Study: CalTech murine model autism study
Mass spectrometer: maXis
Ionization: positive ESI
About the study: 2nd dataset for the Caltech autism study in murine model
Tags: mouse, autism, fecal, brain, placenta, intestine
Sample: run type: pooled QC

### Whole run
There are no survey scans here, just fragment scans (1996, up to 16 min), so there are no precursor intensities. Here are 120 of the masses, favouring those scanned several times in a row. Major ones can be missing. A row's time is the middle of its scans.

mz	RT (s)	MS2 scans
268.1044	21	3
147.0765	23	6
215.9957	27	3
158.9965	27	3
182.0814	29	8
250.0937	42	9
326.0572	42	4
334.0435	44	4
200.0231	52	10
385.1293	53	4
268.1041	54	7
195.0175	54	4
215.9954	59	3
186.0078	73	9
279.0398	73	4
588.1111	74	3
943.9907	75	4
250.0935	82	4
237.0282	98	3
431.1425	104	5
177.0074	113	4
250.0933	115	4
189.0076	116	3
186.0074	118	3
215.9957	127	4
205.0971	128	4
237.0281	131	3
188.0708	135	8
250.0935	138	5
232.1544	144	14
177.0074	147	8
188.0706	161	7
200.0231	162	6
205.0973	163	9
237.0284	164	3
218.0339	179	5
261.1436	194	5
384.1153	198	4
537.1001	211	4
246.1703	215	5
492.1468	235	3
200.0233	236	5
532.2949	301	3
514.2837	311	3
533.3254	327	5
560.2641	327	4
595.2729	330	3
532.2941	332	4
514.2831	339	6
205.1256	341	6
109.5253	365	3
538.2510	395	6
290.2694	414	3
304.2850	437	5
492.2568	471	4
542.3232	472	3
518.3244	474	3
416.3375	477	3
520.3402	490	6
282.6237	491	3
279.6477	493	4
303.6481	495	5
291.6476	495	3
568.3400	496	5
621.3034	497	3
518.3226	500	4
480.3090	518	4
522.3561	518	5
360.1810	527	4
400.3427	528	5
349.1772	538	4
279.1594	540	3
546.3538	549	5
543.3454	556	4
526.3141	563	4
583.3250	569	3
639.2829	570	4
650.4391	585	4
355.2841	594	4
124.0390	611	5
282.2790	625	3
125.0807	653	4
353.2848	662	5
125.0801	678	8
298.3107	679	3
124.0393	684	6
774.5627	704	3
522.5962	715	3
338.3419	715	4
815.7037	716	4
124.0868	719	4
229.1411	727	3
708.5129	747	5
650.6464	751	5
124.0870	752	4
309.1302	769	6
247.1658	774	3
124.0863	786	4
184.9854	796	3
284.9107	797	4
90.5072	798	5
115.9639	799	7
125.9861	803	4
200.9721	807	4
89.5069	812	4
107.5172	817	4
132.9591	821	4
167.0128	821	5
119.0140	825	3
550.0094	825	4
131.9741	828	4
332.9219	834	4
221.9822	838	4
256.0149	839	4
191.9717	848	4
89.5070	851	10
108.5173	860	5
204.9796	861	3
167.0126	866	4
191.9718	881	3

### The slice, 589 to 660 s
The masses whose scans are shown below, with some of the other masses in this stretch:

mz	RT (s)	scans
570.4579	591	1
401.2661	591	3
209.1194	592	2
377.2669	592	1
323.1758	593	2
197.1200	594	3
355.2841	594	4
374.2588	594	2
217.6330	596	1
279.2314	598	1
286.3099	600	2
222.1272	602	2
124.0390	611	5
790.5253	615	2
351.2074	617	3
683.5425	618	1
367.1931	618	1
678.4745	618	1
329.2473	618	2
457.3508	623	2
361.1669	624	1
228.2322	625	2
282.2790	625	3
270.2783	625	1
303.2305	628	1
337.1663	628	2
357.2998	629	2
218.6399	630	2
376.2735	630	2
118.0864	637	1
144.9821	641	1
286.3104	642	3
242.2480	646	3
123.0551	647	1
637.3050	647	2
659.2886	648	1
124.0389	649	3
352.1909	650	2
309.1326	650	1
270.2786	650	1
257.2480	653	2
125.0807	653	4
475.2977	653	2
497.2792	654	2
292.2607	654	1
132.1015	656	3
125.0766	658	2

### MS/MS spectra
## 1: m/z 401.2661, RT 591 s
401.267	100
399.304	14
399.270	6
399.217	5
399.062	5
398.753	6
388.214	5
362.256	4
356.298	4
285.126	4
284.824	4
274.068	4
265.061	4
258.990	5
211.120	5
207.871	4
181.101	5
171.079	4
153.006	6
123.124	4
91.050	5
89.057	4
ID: Ion formula C23H38NaO4+; adduct and structure open. This ion alone may not settle the call.

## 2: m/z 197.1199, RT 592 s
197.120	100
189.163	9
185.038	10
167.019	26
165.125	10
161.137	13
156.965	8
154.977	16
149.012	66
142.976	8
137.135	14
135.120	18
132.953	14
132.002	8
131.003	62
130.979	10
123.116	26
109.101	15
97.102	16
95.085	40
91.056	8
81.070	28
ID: Unknown.

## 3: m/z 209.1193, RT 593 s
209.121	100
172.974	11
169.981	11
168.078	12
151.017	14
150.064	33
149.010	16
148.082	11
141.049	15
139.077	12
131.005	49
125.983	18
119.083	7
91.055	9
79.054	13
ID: Unassigned.

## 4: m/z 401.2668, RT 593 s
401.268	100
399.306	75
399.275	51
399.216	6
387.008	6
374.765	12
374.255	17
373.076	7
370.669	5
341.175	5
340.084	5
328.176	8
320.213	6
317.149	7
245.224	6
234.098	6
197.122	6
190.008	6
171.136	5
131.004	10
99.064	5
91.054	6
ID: Best ion formula, uncertain: C23H38NaO4+. This ion alone may not settle the call. Much of the strong signal is not assigned to this ion.

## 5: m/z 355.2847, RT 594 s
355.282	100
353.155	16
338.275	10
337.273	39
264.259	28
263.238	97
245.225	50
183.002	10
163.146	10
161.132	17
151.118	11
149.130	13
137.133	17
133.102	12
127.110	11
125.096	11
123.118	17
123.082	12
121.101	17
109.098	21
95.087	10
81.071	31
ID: Probably MG 18:2, C21H38O4, as [M+H]+.
Fragment ions:
m/z 81.071 C6H9+
m/z 121.101 C9H13+
m/z 123.118 C9H15+
m/z 125.096 C8H13O+
m/z 127.110 C8H15O+
m/z 137.133 C10H17+
m/z 161.132 C12H17+
m/z 245.225 C18H29+
m/z 263.238 C18H31O+ (C3H8O3 lost)
m/z 337.273 C21H37O3+ (H2O lost)
m/z 355.282 precursor

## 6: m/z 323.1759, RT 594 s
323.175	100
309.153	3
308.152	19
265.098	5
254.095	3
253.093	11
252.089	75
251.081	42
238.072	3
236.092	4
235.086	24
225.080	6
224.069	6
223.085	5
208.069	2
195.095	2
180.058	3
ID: [M+H]+ of C20H22N2O2; a weak lead is 1-(methylamino)-4-(pentylamino)anthracene-9,10-dione, CCCCCNc1ccc(NC)c2c1C(=O)c1ccccc1C2=O or something close to it.
Fragment ions:
m/z 223.085 C14H11N2O+
m/z 224.069 C14H10NO2+ (C6H13N lost)
m/z 235.086 C15H11N2O+ (C5H12O lost)
m/z 251.081 C15H11N2O2+ (C5H12 lost)
m/z 265.098 C16H13N2O2+ (C4H10 lost)
m/z 323.175 precursor
Ranked candidates for C20H22N2O2 [M+H]+:
1-(methylamino)-4-(pentylamino)anthracene-9,10-dione, CCCCCNc1ccc(NC)c2c1C(=O)c1ccccc1C2=O: 0.16
none of these: 0.84

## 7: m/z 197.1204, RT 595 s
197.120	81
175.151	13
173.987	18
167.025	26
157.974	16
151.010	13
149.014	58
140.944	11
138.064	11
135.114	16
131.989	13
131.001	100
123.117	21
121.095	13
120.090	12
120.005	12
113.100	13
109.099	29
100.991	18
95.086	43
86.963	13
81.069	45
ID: No annotation.

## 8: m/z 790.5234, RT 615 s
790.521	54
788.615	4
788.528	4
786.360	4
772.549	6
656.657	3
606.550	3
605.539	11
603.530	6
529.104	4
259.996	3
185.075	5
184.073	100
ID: Ion formula C41H77NO11P+; adduct and structure open. Likely class: Glycerophospholipids.
Fragment ions:
m/z 184.073 C5H15NO4P+
m/z 790.521 precursor
Ranked candidates for C41H76NO11P [M+H]+:
CCCCCCCCCCCCCCCC(=O)OCC(COP(=O)([O-])OCC[N+](C)(C)C)OC(=O)CCCCCCCC(C=CC=O)OC1CCCCO1: 0.06
CCCCCCCCCCCCCCC(=O)OCC(COP(=O)([O-])OCC[N+](C)(C)C)OC(=O)CC=CCC1C(O)CC(O)C1C=CC(O)CCCCC: 0.03
CCCCCCCCCCCCCCC(=O)OC(COC(=O)CC=CCC1C(O)CC(O)C1C=CC(O)CCCCC)COP(=O)([O-])OCC[N+](C)(C)C: 0.03
none of these: 0.88

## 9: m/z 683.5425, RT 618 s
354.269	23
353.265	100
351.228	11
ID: Ion formula C38H76NaO8+; adduct and structure open.

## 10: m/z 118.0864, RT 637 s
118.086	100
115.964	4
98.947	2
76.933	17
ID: Ion formula C5H12NO2+; adduct and structure open.

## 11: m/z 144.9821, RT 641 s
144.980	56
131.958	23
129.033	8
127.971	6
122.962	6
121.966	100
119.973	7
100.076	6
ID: Likely inorganic or metal-containing ion.

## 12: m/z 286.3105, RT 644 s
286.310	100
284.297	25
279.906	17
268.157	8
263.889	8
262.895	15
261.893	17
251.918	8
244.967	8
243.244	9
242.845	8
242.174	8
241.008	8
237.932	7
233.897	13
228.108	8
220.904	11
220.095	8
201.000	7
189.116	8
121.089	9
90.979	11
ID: Best ion formula, uncertain: C18H40NO+.

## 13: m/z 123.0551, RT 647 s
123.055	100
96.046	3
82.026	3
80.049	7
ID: Ion formula C6H7N2O+; adduct and structure open.
Fragment ions:
m/z 80.049 C5H6N+ (HNCO lost)
m/z 123.055 precursor

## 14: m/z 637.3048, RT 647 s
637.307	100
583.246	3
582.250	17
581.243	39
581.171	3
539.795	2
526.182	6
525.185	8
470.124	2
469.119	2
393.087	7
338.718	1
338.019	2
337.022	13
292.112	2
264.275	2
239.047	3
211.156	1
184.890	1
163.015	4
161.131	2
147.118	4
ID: Best ion formula, uncertain: C33H51O8P2+.
Fragment ions:
m/z 161.131 C12H17+
m/z 163.015 C5H8O4P+
m/z 239.047 C11H12O4P+
m/z 393.087 C15H23O8P2+
m/z 469.119 C21H27O8P2+
m/z 581.243 C29H43O8P2+ (C4H8 lost)
m/z 637.307 precursor
Ranked candidates for C33H50O8P2 [M+H]+:
CC(C)(C)c1ccc(OP2(=O)OCC3(CO2)COP(=O)(Oc2ccc(C(C)(C)C)cc2C(C)(C)C)OC3)c(C(C)(C)C)c1: 0.28
none of these: 0.72

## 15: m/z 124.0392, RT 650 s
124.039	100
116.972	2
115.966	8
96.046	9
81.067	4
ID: Best ion formula, uncertain: C6H6NO2+. This scan alone may not settle the call.

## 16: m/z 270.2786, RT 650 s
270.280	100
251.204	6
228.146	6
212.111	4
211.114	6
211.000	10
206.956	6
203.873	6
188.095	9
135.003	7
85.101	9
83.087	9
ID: Best ion formula, uncertain: C17H36NO+.

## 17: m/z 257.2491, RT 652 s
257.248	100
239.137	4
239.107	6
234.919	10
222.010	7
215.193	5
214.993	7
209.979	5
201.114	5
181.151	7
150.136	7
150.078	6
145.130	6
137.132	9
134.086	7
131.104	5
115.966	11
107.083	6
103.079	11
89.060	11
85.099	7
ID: Ion formula C16H33O2+; adduct and structure open. This scan alone may not settle the call.

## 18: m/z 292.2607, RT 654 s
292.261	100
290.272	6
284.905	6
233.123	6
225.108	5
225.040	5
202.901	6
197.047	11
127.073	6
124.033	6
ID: Best ion formula, uncertain: C17H35NNaO+. This ion alone may not settle the call.

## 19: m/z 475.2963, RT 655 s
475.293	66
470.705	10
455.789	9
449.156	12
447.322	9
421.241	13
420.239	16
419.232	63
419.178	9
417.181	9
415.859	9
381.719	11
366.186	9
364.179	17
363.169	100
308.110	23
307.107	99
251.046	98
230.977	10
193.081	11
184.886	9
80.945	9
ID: Best ion formula, uncertain: C28H44O4P+. Likely class: Organic phosphoric acids and derivatives.
Fragment ions:
m/z 251.046 C12H12O4P+
m/z 307.107 C16H20O4P+
m/z 363.169 C20H28O4P+
m/z 419.232 C24H36O4P+ (C4H8 lost)
m/z 475.293 precursor
Ranked candidates for C28H43O4P [M+H]+:
CC(C)(C)CC(C)(C)c1ccc(OP(=O)(O)Oc2ccc(C(C)(C)CC(C)(C)C)cc2)cc1: 0.14
bis(2,4-ditert-butylphenyl) hydrogen phosphate, CC(C)(C)c1ccc(OP(=O)(O)Oc2ccc(C(C)(C)C)cc2C(C)(C)C)c(C(C)(C)C)c1: 0.06
none of these: 0.80

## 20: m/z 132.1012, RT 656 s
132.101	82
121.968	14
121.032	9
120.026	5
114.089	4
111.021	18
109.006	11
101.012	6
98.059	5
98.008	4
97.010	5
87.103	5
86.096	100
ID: [M+H]+ of C6H13NO2; a weak lead is Leucine, CC(C)CC(N)C(=O)O or something close to it. Likely class: Carboxylic acids and derivatives. This scan alone may not settle the call.
Fragment ions:
m/z 86.096 C5H12N+ (CH2O2 lost)
m/z 98.059 C5H8NO+
m/z 132.101 precursor

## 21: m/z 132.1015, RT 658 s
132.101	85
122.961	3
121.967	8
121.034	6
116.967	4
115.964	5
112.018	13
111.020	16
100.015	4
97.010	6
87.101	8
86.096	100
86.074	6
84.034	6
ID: [M+H]+ of C6H13NO2; a weak lead is Leucine, CC(C)CC(N)C(=O)O or something close to it. Likely class: Carboxylic acids and derivatives. This scan alone may not settle the call.
Fragment ions:
m/z 86.096 C5H12N+ (CH2O2 lost)
m/z 132.101 precursor

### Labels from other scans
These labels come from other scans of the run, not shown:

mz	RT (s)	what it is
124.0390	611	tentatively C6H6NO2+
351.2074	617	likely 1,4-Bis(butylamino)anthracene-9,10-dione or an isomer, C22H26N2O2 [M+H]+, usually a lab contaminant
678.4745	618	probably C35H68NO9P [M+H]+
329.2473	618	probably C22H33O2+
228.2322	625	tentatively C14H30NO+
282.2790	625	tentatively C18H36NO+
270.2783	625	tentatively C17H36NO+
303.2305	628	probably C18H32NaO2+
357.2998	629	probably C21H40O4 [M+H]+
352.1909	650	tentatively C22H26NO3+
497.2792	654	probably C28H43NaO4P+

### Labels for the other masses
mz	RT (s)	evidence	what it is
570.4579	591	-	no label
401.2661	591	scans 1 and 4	probably C23H38NaO4+
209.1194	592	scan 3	no label
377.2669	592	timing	probably [M+Na]+ of the molecule that gives 355.2841 (likely MG 18:2)
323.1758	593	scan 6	tentatively 1-(methylamino)-4-(pentylamino)anthracene-9,10-dione or an isomer, C20H22N2O2 [M+H]+
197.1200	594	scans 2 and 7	no label
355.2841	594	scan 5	likely MG 18:2, C21H38O4 [M+H]+
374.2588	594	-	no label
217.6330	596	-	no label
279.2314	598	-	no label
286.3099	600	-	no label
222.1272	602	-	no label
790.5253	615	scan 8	C41H77NO11P+
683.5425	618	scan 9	C38H76NaO8+
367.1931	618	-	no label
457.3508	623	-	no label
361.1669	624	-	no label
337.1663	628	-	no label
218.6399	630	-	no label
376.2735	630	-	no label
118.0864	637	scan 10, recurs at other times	probably C5H12NO2+ (perhaps background, or a peak's tail)
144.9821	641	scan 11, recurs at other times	probably an inorganic or metal-containing ion (perhaps background, or a peak's tail)
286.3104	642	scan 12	tentatively C18H40NO+
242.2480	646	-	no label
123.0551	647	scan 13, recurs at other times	C6H7N2O+ (perhaps background, or a peak's tail)
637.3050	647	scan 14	tentatively C33H51O8P2+
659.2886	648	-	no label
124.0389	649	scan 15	tentatively C6H6NO2+
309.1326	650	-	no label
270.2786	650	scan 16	tentatively C17H36NO+
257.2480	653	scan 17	probably C16H33O2+
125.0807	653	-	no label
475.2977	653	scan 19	tentatively C28H44O4P+
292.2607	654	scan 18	tentatively C17H35NNaO+
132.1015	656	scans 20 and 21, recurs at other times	tentatively Leucine or an isomer, C6H13NO2 [M+H]+ (perhaps background, or a peak's tail)
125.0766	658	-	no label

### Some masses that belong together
- At 594 s, 2 masses probably come from one molecule, likely MG 18:2 (C21H38O4): 355.2841 [M+H]+ and 377.2669 [M+Na]+.